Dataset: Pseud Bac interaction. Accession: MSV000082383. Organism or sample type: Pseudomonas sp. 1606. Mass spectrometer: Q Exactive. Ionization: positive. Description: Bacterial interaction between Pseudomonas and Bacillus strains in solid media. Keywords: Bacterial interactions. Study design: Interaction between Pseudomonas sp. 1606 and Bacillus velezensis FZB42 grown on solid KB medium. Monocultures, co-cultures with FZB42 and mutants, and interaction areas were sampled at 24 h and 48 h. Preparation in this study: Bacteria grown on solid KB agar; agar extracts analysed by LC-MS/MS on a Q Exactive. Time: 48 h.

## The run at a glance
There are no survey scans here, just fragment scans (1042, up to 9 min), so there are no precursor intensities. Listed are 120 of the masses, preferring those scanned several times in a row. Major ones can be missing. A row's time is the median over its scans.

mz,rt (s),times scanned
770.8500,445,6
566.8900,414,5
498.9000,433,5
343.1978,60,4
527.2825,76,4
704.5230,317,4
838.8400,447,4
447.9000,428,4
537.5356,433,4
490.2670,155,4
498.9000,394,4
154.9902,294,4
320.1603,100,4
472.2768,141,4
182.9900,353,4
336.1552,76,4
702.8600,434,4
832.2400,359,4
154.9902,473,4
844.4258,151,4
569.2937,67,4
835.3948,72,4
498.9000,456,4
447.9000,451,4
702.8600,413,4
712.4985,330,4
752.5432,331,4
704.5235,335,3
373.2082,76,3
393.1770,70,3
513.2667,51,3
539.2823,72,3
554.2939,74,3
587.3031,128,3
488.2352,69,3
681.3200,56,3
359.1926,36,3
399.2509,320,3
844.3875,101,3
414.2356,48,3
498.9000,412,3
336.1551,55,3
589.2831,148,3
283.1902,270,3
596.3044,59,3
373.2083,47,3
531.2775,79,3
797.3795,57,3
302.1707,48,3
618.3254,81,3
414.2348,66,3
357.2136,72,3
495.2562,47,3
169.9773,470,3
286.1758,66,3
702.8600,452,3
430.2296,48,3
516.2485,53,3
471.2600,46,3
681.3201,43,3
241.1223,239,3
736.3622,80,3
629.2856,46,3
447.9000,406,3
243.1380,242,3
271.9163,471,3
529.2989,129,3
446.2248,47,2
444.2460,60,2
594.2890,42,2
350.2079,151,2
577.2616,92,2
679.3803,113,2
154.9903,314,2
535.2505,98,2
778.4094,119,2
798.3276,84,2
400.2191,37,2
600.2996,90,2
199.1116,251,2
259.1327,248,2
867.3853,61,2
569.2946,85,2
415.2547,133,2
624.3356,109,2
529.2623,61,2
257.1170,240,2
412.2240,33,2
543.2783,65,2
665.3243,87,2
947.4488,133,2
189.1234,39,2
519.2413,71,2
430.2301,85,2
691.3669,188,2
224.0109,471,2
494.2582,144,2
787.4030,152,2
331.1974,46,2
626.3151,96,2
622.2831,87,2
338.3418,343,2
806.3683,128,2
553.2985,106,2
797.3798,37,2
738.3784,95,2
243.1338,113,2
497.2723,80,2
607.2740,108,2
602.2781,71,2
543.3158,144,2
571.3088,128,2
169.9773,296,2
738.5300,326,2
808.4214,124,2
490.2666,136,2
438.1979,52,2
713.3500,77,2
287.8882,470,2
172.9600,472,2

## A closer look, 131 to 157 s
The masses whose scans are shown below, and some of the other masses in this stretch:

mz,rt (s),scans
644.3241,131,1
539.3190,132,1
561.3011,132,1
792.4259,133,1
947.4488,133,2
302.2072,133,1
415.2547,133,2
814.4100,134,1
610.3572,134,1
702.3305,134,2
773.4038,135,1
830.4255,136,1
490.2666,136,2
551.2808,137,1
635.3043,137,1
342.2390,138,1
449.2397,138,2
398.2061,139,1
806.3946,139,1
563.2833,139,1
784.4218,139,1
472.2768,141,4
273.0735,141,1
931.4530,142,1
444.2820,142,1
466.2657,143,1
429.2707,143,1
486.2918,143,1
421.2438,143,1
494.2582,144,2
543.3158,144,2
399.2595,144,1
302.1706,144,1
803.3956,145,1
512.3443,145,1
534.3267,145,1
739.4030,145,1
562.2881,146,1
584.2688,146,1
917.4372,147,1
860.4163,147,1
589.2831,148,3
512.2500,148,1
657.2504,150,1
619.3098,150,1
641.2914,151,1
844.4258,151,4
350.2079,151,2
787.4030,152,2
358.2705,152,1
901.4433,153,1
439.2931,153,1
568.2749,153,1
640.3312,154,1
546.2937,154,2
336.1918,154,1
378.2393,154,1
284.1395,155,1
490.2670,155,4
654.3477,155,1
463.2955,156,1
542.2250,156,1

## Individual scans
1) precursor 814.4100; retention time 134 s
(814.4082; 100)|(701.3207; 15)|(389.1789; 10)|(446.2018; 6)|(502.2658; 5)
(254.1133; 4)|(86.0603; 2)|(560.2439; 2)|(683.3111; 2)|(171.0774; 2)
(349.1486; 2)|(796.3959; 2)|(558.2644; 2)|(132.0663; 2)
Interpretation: Tentative composition C36H57N9NaO11+. This ion alone may not settle the call. Estimated probability 0.67.
Peak assignments: 86.0603 C4H8NO+; 132.0663 C5H10NO3+; 683.3111 C30H44N8NaO9+; 796.3959 C36H55N9NaO10+; 814.4082 C36H57N9NaO11+ precursor

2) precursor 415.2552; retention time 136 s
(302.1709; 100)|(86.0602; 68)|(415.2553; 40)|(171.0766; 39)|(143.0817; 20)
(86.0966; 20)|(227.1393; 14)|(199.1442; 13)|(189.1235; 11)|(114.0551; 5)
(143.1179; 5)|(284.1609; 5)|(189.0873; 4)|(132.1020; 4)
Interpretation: Likely formula C19H34N4O6 ([M+H]+, ion C19H35N4O6+). Estimated probability 1.00. Class: Carboxylic acids and derivatives.
Peak assignments: 86.0602 C4H8NO+; 86.0966 C5H12N+; 114.0551 C5H8NO2+; 143.0817 C6H11N2O2+; 143.1179 C7H15N2O+; 171.0766 C7H11N2O3+; 189.0873 C7H13N2O4+; 189.1235 C8H17N2O3+; 199.1442 C10H19N2O2+; 227.1393 C11H19N2O3+; 284.1609 C13H22N3O4+; 302.1709 C13H24N3O5+; 415.2553 C19H35N4O6+ precursor

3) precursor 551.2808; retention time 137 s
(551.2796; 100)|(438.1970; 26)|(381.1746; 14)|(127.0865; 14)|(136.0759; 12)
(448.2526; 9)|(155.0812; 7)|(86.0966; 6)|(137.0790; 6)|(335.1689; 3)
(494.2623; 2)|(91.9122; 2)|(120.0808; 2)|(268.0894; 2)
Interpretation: Likely formula C23H40N6O8 ([M+Na]+, ion C23H40N6NaO8+). This ion alone may not settle the call. Estimated probability 0.91.
Peak assignments: 86.0966 C5H12N+; 120.0808 C8H10N+; 127.0865 C6H11N2O+; 136.0759 C8H10NO+; 155.0812 C7H11N2O2+; 268.0894 C6H14N5O7+; 381.1746 C15H26N4NaO6+; 438.1970 C17H29N5NaO7+; 448.2526 C20H35N5NaO5+; 494.2623 C23H36N5O7+; 551.2796 C23H40N6NaO8+ precursor

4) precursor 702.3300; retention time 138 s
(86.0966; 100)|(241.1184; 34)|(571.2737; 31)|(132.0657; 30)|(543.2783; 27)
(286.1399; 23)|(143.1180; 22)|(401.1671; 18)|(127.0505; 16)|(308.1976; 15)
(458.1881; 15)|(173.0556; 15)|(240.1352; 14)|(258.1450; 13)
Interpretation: Likely formula C29H47N7O13 ([M+H]+, ion C29H48N7O13+). Estimated probability 0.96. Class: Carboxylic acids and derivatives.
Peak assignments: 86.0966 C5H12N+; 127.0505 C5H7N2O2+; 132.0657 C5H10NO3+; 143.1180 C7H15N2O+; 173.0556 C6H9N2O4+; 240.1352 C11H18N3O3+; 241.1184 C11H17N2O4+; 258.1450 C11H20N3O4+; 286.1399 C12H20N3O5+; 308.1976 C16H26N3O3+; 401.1671 C16H25N4O8+; 543.2783 C23H39N6O9+

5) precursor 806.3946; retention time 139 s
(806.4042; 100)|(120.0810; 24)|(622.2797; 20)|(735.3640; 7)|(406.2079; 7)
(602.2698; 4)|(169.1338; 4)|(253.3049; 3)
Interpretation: Small ions: 169.1338 C9H17N2O+, 120.0810 C8H10N+. Commonly read as 120.0810 (phenylalanine immonium), though other structures fit.

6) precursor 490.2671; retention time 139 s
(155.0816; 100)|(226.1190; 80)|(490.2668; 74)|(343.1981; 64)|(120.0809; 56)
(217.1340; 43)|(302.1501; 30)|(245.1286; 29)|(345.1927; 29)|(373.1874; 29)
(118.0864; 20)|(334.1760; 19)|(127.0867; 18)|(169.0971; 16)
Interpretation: Likely formula C24H35N5O6 ([M+H]+, ion C24H36N5O6+). Estimated probability 1.00. Class: Polypeptides.
Peak assignments: 118.0864 C5H12NO2+; 120.0809 C8H10N+; 127.0867 C6H11N2O+; 155.0816 C7H11N2O2+; 169.0971 C8H13N2O2+; 217.1340 C13H17N2O+; 226.1190 C10H16N3O3+; 245.1286 C14H17N2O2+; 302.1501 C16H20N3O3+; 334.1760 C17H24N3O4+; 343.1981 C15H27N4O5+; 345.1927 C18H25N4O3+; 373.1874 C19H25N4O4+; 490.2668 C24H36N5O6+ precursor
Candidates for C24H35N5O6 [M+H]+, with the chance of each: CC(NC(=O)CNC(=O)C1CCCN1C(=O)C(N)Cc1ccccc1)C(=O)NC(C(=O)O)C(C)C (in silico), p=22%; none of these, p=78%

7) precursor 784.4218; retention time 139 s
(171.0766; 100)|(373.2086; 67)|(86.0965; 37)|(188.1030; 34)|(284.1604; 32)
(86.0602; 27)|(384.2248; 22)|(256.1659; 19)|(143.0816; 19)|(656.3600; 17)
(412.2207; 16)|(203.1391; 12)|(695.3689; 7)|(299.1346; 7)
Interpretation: Likely formula C34H57N9O12 ([M+H]+, ion C34H58N9O12+). Estimated probability 0.84.
Peak assignments: 86.0602 C4H8NO+; 86.0965 C5H12N+; 143.0816 C6H11N2O2+; 171.0766 C7H11N2O3+; 188.1030 C7H14N3O3+; 203.1391 C9H19N2O3+; 256.1659 C12H22N3O3+; 284.1604 C13H22N3O4+; 412.2207 C19H26N9O2+

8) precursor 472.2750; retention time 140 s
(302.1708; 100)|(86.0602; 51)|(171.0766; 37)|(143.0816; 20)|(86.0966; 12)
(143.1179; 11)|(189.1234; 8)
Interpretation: Likely formula C21H37N5O7 ([M+H]+, ion C21H38N5O7+). Estimated probability 0.97. Class: Carboxylic acids and derivatives.
Peak assignments: 86.0602 C4H8NO+; 86.0966 C5H12N+; 143.0816 C6H11N2O2+; 143.1179 C7H15N2O+; 171.0766 C7H11N2O3+; 189.1234 C8H17N2O3+; 302.1708 C13H24N3O5+

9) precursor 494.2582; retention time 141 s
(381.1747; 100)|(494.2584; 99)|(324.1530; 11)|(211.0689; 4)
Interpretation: Appears at about the same time as scan 8, and together they fit one molecule, C21H37N5O7, as [M+H]+ there and [M+Na]+ here. The ion is then C21H37N5NaO7+.
Peak assignments: 324.1530 C13H23N3NaO5+; 381.1747 C15H26N4NaO6+; 494.2584 C21H37N5NaO7+ precursor

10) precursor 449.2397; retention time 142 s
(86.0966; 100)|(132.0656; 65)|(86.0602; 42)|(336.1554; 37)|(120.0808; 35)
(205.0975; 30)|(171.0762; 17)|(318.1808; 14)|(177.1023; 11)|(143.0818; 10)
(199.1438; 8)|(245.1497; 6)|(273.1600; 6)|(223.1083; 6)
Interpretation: Likely formula C22H32N4O6 ([M+H]+, ion C22H33N4O6+). Estimated probability 1.00. Class: Carboxylic acids and derivatives.
Peak assignments: 86.0602 C4H8NO+; 86.0966 C5H12N+; 120.0808 C8H10N+; 132.0656 C5H10NO3+; 143.0818 C6H11N2O2+; 171.0762 C7H11N2O3+; 177.1023 C10H13N2O+; 199.1438 C10H19N2O2+; 205.0975 C11H13N2O2+; 223.1083 C11H15N2O3+; 245.1497 C11H21N2O4+; 273.1600 C16H21N2O2+; 318.1808 C17H24N3O3+; 336.1554 C16H22N3O5+

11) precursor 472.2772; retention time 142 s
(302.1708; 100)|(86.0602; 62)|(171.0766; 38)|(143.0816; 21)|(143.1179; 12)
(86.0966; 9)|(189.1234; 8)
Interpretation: Likely formula C21H37N5O7 ([M+H]+, ion C21H38N5O7+). Estimated probability 0.97. Class: Carboxylic acids and derivatives.
Peak assignments: 86.0602 C4H8NO+; 86.0966 C5H12N+; 143.0816 C6H11N2O2+; 143.1179 C7H15N2O+; 171.0766 C7H11N2O3+; 189.1234 C8H17N2O3+; 302.1708 C13H24N3O5+

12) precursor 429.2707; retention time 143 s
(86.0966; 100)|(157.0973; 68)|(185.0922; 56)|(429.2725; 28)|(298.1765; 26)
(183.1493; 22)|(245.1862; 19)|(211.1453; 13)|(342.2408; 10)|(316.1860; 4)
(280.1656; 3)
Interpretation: Tentative formulas, best first: C20H37N4O6+, score 0.59. If right, neutral C20H36N4O6, [M+H]+. Assuming C20H37N4O6+: peaks explained: 298.1765 C14H24N3O4+, 245.1862 C12H25N2O3+, 185.0922 C8H13N2O3+, 183.1493 C10H19N2O+, 157.0973 C7H13N2O2+, 86.0966 C5H12N+. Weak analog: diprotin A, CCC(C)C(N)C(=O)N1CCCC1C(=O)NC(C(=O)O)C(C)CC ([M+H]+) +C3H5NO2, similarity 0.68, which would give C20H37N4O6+.

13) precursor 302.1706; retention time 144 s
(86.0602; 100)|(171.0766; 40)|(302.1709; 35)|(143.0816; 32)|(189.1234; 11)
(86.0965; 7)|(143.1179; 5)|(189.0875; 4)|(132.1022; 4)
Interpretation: Likely formula C13H23N3O5 ([M+H]+, ion C13H24N3O5+). Estimated probability 1.00. Class: Carboxylic acids and derivatives.
Peak assignments: 86.0602 C4H8NO+; 86.0965 C5H12N+; 143.0816 C6H11N2O2+; 143.1179 C7H15N2O+; 171.0766 C7H11N2O3+; 189.1234 C8H17N2O3+; 302.1709 C13H24N3O5+ precursor
Candidates for C13H23N3O5 [M+H]+, with the chance of each: CC(C)CC(NC(=O)CNC(=O)C1CC(O)CN1)C(=O)O (in silico), p=10%; CCC(C)C(NC(=O)CNC(=O)C1CC(O)CN1)C(=O)O (in silico), p=6%; none of these, p=84%

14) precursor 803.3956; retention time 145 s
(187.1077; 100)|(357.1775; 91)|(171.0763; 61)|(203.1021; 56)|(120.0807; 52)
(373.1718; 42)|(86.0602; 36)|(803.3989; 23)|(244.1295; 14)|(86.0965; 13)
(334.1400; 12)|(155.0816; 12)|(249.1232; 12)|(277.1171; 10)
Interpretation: Small ions: 171.0763 C7H11N2O3+, 155.0816 C7H11N2O2+, 120.0807 C8H10N+, 86.0965 C5H12N+, 86.0602 C4H8NO+. Commonly read as 120.0807 (phenylalanine immonium), though other structures fit.

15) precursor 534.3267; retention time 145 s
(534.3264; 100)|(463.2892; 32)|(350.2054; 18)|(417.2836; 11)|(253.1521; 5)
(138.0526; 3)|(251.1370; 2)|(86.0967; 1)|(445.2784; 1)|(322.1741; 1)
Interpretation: Likely formula C25H45N5O6 ([M+Na]+, ion C25H45N5NaO6+). Estimated probability 0.99. Class: Polypeptides.
Peak assignments: 86.0967 C5H12N+; 138.0526 C5H9NNaO2+; 251.1370 C11H20N2NaO3+; 253.1521 C11H22N2NaO3+; 350.2054 C16H29N3NaO4+; 417.2836 C21H38N4NaO3+; 445.2784 C22H38N4NaO4+; 463.2892 C22H40N4NaO5+; 534.3264 C25H45N5NaO6+ precursor

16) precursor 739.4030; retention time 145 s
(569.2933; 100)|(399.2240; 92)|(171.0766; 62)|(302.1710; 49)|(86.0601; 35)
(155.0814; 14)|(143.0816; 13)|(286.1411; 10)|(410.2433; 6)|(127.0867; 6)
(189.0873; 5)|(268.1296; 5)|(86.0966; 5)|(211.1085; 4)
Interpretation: Small ions: 171.0766 C7H11N2O3+, 155.0814 C7H11N2O2+, 143.0816 C6H11N2O2+, 127.0867 C6H11N2O+, 86.0601 C4H8NO+.

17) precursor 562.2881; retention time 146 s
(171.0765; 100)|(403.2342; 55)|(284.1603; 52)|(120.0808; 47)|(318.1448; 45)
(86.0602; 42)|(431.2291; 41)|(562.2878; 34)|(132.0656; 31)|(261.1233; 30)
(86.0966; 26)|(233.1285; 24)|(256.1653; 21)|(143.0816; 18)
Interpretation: Likely formula C27H39N5O8 ([M+H]+, ion C27H40N5O8+). Estimated probability 0.98. Class: Carboxylic acids and derivatives.
Peak assignments: 86.0602 C4H8NO+; 86.0966 C5H12N+; 120.0808 C8H10N+; 132.0656 C5H10NO3+; 143.0816 C6H11N2O2+; 171.0765 C7H11N2O3+; 233.1285 C13H17N2O2+; 256.1653 C12H22N3O3+; 261.1233 C14H17N2O3+; 284.1603 C13H22N3O4+; 318.1448 C16H20N3O4+; 431.2291 C22H31N4O5+; 562.2878 C27H40N5O8+ precursor

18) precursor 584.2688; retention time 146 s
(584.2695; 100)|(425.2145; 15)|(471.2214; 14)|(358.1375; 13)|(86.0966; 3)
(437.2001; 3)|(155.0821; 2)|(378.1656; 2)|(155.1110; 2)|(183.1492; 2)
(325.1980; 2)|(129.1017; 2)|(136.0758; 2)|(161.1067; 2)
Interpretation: Comes out with scan 17, and together they fit one molecule, C27H39N5O8, as [M+H]+ there and [M+Na]+ here. The ion is then C27H39N5NaO8+.
Peak assignments: 86.0966 C5H12N+; 129.1017 C6H13N2O+; 136.0758 C8H10NO+; 155.0821 C7H11N2O2+; 161.1067 C10H13N2+; 183.1492 C10H19N2O+; 358.1375 C16H21N3NaO5+; 378.1656 C18H24N3O6+; 425.2145 C20H34NaO8+; 437.2001 C18H30N4NaO7+; 471.2214 C22H32N4NaO6+; 584.2695 C27H39N5NaO8+ precursor

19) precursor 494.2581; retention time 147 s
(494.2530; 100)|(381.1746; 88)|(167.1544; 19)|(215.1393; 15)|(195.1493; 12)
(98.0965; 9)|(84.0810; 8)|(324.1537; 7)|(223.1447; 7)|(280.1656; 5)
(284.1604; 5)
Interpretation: Appears at about the same time as scan 8, and together they fit one molecule, C21H37N5O7, as [M+H]+ there and [M+Na]+ here. Going by this scan only: Small ions: 167.1544 C10H19N2+, 98.0965 C6H12N+, 84.0810 C5H10N+.

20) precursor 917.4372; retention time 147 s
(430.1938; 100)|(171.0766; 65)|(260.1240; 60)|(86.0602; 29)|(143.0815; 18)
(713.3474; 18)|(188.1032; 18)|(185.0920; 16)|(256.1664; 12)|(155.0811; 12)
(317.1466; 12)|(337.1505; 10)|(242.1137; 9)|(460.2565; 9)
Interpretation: Small ions: 171.0766 C7H11N2O3+, 155.0811 C7H11N2O2+, 143.0815 C6H11N2O2+, 86.0602 C4H8NO+.

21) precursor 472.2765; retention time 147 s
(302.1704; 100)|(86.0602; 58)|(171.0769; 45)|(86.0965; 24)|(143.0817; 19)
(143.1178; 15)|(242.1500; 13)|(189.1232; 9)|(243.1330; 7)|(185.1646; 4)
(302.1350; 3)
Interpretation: Likely formula C21H37N5O7 ([M+H]+, ion C21H38N5O7+). Estimated probability 0.95. Class: Carboxylic acids and derivatives.
Peak assignments: 86.0602 C4H8NO+; 86.0965 C5H12N+; 143.0817 C6H11N2O2+; 143.1178 C7H15N2O+; 171.0769 C7H11N2O3+; 185.1646 C10H21N2O+; 189.1232 C8H17N2O3+; 242.1500 C11H20N3O3+; 302.1704 C13H24N3O5+

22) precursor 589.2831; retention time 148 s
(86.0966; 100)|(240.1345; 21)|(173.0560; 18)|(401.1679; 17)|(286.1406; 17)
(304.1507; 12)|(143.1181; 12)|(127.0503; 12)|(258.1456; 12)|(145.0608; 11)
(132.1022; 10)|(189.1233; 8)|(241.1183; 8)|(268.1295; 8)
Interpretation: Likely formula C24H40N6O11 ([M+H]+, ion C24H41N6O11+). Estimated probability 0.95.
Peak assignments: 86.0966 C5H12N+; 127.0503 C5H7N2O2+; 132.1022 C6H14NO2+; 143.1181 C7H15N2O+; 145.0608 C5H9N2O3+; 173.0560 C6H9N2O4+; 189.1233 C8H17N2O3+; 240.1345 C11H18N3O3+; 241.1183 C11H17N2O4+; 258.1456 C11H20N3O4+; 268.1295 C12H18N3O4+; 286.1406 C12H20N3O5+; 304.1507 C12H22N3O6+

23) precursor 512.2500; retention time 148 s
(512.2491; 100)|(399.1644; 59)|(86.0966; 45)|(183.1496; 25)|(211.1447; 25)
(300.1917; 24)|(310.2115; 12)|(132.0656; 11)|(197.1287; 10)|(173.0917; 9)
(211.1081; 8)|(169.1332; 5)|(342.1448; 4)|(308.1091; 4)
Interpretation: Likely formula C24H35N5O6 ([M+Na]+, ion C24H35N5NaO6+). Estimated probability 0.86. Class: Polypeptides. This ion alone may not settle the call.
Peak assignments: 86.0966 C5H12N+; 132.0656 C5H10NO3+; 169.1332 C9H17N2O+; 173.0917 C7H13N2O3+; 183.1496 C10H19N2O+; 197.1287 C10H17N2O2+; 211.1081 C10H15N2O3+; 211.1447 C11H19N2O2+; 300.1917 C14H26N3O4+; 342.1448 C18H20N3O4+; 399.1644 C18H24N4NaO5+; 512.2491 C24H35N5NaO6+ precursor

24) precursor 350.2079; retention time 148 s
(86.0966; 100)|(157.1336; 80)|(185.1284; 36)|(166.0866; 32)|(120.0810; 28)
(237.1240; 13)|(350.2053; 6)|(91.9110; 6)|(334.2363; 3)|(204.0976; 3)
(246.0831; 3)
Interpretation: Ion formula C18H28N3O4+; adduct and structure open. Estimated probability 1.00. Class: Polypeptides.
Peak assignments: 86.0966 C5H12N+; 120.0810 C8H10N+; 157.1336 C8H17N2O+; 166.0866 C9H12NO2+; 185.1284 C9H17N2O2+; 237.1240 C12H17N2O3+; 350.2053 C18H28N3O4+ precursor

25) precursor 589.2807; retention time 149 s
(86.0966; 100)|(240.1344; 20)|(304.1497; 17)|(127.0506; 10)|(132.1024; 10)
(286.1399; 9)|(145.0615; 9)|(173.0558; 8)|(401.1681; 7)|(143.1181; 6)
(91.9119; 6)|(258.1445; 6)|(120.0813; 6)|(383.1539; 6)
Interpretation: Likely formula C24H40N6O11 ([M+H]+, ion C24H41N6O11+). Estimated probability 0.95.
Peak assignments: 86.0966 C5H12N+; 120.0813 C8H10N+; 127.0506 C5H7N2O2+; 132.1024 C6H14NO2+; 143.1181 C7H15N2O+; 145.0615 C5H9N2O3+; 173.0558 C6H9N2O4+; 240.1344 C11H18N3O3+; 258.1445 C11H20N3O4+; 286.1399 C12H20N3O5+; 304.1497 C12H22N3O6+

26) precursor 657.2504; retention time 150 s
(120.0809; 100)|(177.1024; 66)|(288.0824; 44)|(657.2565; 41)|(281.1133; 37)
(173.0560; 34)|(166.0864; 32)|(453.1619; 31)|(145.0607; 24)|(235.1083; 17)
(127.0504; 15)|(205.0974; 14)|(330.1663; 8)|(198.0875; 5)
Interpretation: Likely formula C30H36N6O11 ([M+H]+, ion C30H37N6O11+). Estimated probability 0.96. Class: Polypeptides.
Peak assignments: 120.0809 C8H10N+; 127.0504 C5H7N2O2+; 145.0607 C5H9N2O3+; 166.0864 C9H12NO2+; 173.0560 C6H9N2O4+; 177.1024 C10H13N2O+; 198.0875 C8H12N3O3+; 205.0974 C11H13N2O2+; 235.1083 C12H15N2O3+; 281.1133 C13H17N2O5+; 288.0824 C10H14N3O7+; 330.1663 C14H24N3O6+; 453.1619 C19H25N4O9+; 657.2565 C30H37N6O11+ precursor
Candidates for C30H36N6O11 [M+H]+, with the chance of each: NCC(=O)NC(Cc1ccccc1)C(=O)NC(CC(=O)O)C(=O)NCC(=O)NC(CC(=O)O)C(=O)NC(Cc1ccccc1)C(=O)O (in silico), p=20%; NC(Cc1ccccc1)C(=O)NCC(=O)NC(CC(=O)O)C(=O)NCC(=O)NC(CC(=O)O)C(=O)NC(Cc1ccccc1)C(=O)O (in silico), p=3%; none of these, p=77%

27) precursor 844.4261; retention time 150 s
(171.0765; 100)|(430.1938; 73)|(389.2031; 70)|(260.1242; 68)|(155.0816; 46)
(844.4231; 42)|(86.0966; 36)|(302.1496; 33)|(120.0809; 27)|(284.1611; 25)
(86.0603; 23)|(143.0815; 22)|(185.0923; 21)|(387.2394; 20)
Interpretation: Small ions: 171.0765 C7H11N2O3+, 155.0816 C7H11N2O2+, 143.0815 C6H11N2O2+, 120.0809 C8H10N+, 86.0966 C5H12N+, 86.0603 C4H8NO+. Commonly read as 120.0809 (phenylalanine immonium), 86.0966 (leucine or isoleucine immonium), though other structures fit.

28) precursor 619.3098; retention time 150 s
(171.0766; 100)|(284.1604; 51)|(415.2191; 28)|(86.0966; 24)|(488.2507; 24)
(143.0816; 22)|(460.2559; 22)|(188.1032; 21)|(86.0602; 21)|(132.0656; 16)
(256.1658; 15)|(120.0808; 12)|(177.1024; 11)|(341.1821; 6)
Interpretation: Likely formula C29H42N6O9 ([M+H]+, ion C29H43N6O9+). Estimated probability 1.00. Class: Carboxylic acids and derivatives.
Peak assignments: 86.0602 C4H8NO+; 86.0966 C5H12N+; 120.0808 C8H10N+; 132.0656 C5H10NO3+; 143.0816 C6H11N2O2+; 171.0766 C7H11N2O3+; 177.1024 C10H13N2O+; 188.1032 C7H14N3O3+; 256.1658 C12H22N3O3+; 284.1604 C13H22N3O4+; 341.1821 C15H25N4O5+; 415.2191 C18H31N4O7+; 488.2507 C24H34N5O6+
Candidates for C29H42N6O9 [M+H]+, with the chance of each: CC(C)CC(NC(=O)CNC(=O)C1CC(O)CN1C(=O)C(Cc1ccccc1)NC(=O)CN)C(=O)N1CC(O)CC1C(=O)O (in silico), p=12%; CCC(C)C(NC(=O)CNC(=O)C1CC(O)CN1C(=O)C(Cc1ccccc1)NC(=O)CN)C(=O)N1CC(O)CC1C(=O)O (in silico), p=3%; none of these, p=85%

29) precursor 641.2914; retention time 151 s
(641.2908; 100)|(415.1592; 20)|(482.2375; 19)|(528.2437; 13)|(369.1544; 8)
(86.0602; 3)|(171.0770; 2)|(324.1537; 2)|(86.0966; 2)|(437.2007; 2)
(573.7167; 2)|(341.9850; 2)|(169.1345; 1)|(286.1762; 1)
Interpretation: Elutes with scan 28, and the two masses fit one molecule, C29H42N6O9, as [M+H]+ there and [M+Na]+ here. That would make the ion C29H42N6NaO9+.
Peak assignments: 86.0602 C4H8NO+; 86.0966 C5H12N+; 169.1345 C9H17N2O+; 171.0770 C7H11N2O3+; 286.1762 C13H24N3O4+; 324.1537 C13H23N3NaO5+; 415.1592 C18H24N4NaO6+; 528.2437 C24H35N5NaO7+; 641.2908 C29H42N6NaO9+ precursor

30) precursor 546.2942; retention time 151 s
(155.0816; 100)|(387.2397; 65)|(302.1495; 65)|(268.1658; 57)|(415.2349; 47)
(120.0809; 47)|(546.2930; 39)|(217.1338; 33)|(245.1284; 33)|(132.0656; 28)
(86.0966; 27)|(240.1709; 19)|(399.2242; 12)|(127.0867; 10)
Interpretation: Likely formula C27H39N5O7 ([M+H]+, ion C27H40N5O7+). Estimated probability 0.98.
Peak assignments: 86.0966 C5H12N+; 120.0809 C8H10N+; 127.0867 C6H11N2O+; 132.0656 C5H10NO3+; 155.0816 C7H11N2O2+; 217.1338 C13H17N2O+; 240.1709 C12H22N3O2+; 245.1284 C14H17N2O2+; 268.1658 C13H22N3O3+; 302.1495 C16H20N3O3+; 387.2397 C21H31N4O3+; 399.2242 C18H31N4O6+; 415.2349 C22H31N4O4+; 546.2930 C27H40N5O7+ precursor

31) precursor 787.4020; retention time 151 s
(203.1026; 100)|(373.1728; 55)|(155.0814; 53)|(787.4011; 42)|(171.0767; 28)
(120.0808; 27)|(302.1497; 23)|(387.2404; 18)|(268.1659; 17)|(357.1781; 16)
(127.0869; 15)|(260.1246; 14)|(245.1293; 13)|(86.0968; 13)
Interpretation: Tentative composition C37H55N8O11+. Estimated probability 0.51.
Peak assignments: 86.0968 C5H12N+; 120.0808 C8H10N+; 127.0869 C6H11N2O+; 155.0814 C7H11N2O2+; 171.0767 C7H11N2O3+; 203.1026 C8H15N2O4+; 245.1293 C14H17N2O2+; 268.1659 C13H22N3O3+; 302.1497 C16H20N3O3+; 787.4011 C37H55N8O11+ precursor

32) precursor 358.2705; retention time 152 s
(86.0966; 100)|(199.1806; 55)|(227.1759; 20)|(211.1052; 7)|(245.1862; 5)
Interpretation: Likely formula C18H35N3O4 ([M+H]+, ion C18H36N3O4+). Estimated probability 0.98.
Peak assignments: 86.0966 C5H12N+; 199.1806 C11H23N2O+; 227.1759 C12H23N2O2+; 245.1862 C12H25N2O3+
Candidates for C18H35N3O4 [M+H]+, with the chance of each: Leu-leu-leu, CC(C)CC(N)C(=O)NC(CC(C)C)C(=O)NC(CC(C)C)C(=O)O, p=15%; Ile-Ile-Ile, CCC(C)C(N)C(=O)NC(C(=O)NC(C(=O)O)C(C)CC)C(C)CC, p=4%; none of these, p=81%

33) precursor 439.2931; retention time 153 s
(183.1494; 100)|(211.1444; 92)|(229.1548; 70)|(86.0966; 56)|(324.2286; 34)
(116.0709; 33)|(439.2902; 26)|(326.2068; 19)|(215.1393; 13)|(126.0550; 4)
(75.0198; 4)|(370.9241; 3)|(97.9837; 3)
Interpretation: Likely formula C22H38N4O5 ([M+H]+, ion C22H39N4O5+). Estimated probability 1.00. Class: Polypeptides.
Peak assignments: 86.0966 C5H12N+; 116.0709 C5H10NO2+; 126.0550 C6H8NO2+; 183.1494 C10H19N2O+; 211.1444 C11H19N2O2+; 215.1393 C10H19N2O3+; 229.1548 C11H21N2O3+; 324.2286 C17H30N3O3+; 326.2068 C16H28N3O4+; 439.2902 C22H39N4O5+ precursor
Candidates for C22H38N4O5 [M+H]+, with the chance of each: CC(C)CC(N)C(=O)N1CCCC1C(=O)NC(CC(C)C)C(=O)N1CCCC1C(=O)O (in silico), p=7%; CCC(C)C(N)C(=O)N1CCCC1C(=O)NC(CC(C)C)C(=O)N1CCCC1C(=O)O (in silico), p=4%; CCC(C)C(NC(=O)C1CCCN1C(=O)C(N)CC(C)C)C(=O)N1CCCC1C(=O)O (in silico), p=3%; none of these, p=86%

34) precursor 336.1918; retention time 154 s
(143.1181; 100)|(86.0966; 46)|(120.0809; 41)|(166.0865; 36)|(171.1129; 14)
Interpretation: Likely formula C17H25N3O4 ([M+H]+, ion C17H26N3O4+). Estimated probability 1.00.
Peak assignments: 86.0966 C5H12N+; 120.0809 C8H10N+; 143.1181 C7H15N2O+; 166.0865 C9H12NO2+; 171.1129 C8H15N2O2+
Candidates for C17H25N3O4 [M+H]+, with the chance of each: Gly-Leu-Phe, CC(C)CC(NC(=O)CN)C(=O)NC(Cc1ccccc1)C(=O)O, p=20%; Leu-Gly-Phe, CC(C)CC(N)C(=O)NCC(=O)NC(Cc1ccccc1)C(=O)O, p=5%; Val-Ala-Phe, CC(NC(=O)C(N)C(C)C)C(=O)NC(Cc1ccccc1)C(=O)O, p=4%; none of these, p=71%

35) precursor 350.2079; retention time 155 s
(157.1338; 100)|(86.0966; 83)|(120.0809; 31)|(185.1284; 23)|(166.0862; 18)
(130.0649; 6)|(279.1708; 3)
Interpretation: Ion formula C18H28N3O4+; adduct and structure open. Estimated probability 1.00. Class: Polypeptides.
Peak assignments: 86.0966 C5H12N+; 120.0809 C8H10N+; 130.0649 C9H8N+; 157.1338 C8H17N2O+; 166.0862 C9H12NO2+; 185.1284 C9H17N2O2+

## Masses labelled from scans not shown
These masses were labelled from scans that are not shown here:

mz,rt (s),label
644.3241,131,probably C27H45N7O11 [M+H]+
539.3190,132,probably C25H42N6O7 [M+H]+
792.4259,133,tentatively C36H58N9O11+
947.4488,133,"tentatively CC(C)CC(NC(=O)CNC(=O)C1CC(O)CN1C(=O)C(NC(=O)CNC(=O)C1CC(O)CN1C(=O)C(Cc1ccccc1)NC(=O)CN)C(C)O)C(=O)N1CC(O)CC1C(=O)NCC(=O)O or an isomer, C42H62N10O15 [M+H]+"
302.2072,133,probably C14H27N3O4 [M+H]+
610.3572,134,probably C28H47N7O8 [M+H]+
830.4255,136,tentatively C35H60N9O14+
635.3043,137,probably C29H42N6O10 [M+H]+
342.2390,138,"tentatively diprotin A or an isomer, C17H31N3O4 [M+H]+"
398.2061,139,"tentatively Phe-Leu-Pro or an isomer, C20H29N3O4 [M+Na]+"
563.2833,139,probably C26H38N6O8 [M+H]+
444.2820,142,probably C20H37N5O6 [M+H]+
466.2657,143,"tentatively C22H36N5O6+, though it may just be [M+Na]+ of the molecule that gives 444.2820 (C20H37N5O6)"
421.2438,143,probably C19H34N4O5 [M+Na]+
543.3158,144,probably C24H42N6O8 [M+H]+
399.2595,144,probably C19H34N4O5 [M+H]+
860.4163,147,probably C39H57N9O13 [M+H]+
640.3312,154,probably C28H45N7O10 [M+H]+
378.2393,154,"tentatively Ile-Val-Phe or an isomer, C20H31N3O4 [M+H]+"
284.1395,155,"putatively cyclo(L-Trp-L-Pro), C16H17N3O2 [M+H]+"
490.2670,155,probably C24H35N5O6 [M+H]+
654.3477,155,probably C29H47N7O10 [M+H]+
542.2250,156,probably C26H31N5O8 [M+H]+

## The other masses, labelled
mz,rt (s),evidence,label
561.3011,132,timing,probably [M+Na]+ of the molecule that gives 539.3190 (C25H42N6O7)
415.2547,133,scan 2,probably C19H34N4O6 [M+H]+
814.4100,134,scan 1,tentatively C36H57N9NaO11+
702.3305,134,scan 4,probably C29H47N7O13 [M+H]+
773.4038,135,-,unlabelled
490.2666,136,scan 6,probably C24H35N5O6 [M+H]+
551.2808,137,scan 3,probably C23H40N6O8 [M+Na]+
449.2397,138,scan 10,probably C22H32N4O6 [M+H]+
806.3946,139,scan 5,unlabelled
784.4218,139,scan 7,probably C34H57N9O12 [M+H]+
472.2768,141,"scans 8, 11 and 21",probably C21H37N5O7 [M+H]+
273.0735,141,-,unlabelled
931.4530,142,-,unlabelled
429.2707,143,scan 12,unlabelled
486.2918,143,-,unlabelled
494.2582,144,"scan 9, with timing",probably [M+Na]+ of the molecule that gives 472.2768 (C21H37N5O7)
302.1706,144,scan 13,probably C13H23N3O5 [M+H]+
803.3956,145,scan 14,unlabelled
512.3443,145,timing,probably [M+H]+ of the molecule that gives 534.3267 (C25H45N5O6)
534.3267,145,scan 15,probably C25H45N5O6 [M+Na]+
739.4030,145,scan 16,unlabelled
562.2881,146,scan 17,probably C27H39N5O8 [M+H]+
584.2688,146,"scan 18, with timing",probably [M+Na]+ of the molecule that gives 562.2881 (C27H39N5O8)
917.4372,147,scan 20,unlabelled
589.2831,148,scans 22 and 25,probably C24H40N6O11 [M+H]+
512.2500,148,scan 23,probably C24H35N5O6 [M+Na]+
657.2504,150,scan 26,probably C30H36N6O11 [M+H]+
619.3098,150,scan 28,probably C29H42N6O9 [M+H]+
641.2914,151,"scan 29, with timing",probably [M+Na]+ of the molecule that gives 619.3098 (C29H42N6O9)
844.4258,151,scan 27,unlabelled
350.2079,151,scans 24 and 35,C18H28N3O4+
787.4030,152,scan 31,tentatively C37H55N8O11+
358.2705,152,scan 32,probably C18H35N3O4 [M+H]+
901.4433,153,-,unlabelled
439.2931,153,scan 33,probably C22H38N4O5 [M+H]+
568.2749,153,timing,probably [M+Na]+ of the molecule that gives 546.2937 (C27H39N5O7)
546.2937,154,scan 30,probably C27H39N5O7 [M+H]+
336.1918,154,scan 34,probably C17H25N3O4 [M+H]+
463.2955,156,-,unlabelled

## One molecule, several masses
- At 132 s, 2 masses probably come from one molecule, C25H42N6O7: 539.3190 [M+H]+ and 561.3011 [M+Na]+.
- At 141 s, 2 masses probably come from one molecule, C21H37N5O7: 472.2768 [M+H]+ and 494.2582 [M+Na]+.
- At 145 s, 2 masses probably come from one molecule, C25H45N5O6: 534.3267 [M+Na]+ and 512.3443 [M+H]+.
- At 146 s, 2 masses probably come from one molecule, C27H39N5O8: 562.2881 [M+H]+ and 584.2688 [M+Na]+.
- At 150 s, 2 masses probably come from one molecule, C29H42N6O9: 619.3098 [M+H]+ and 641.2914 [M+Na]+.
- At 154 s, 2 masses probably come from one molecule, C27H39N5O7: 546.2937 [M+H]+ and 568.2749 [M+Na]+.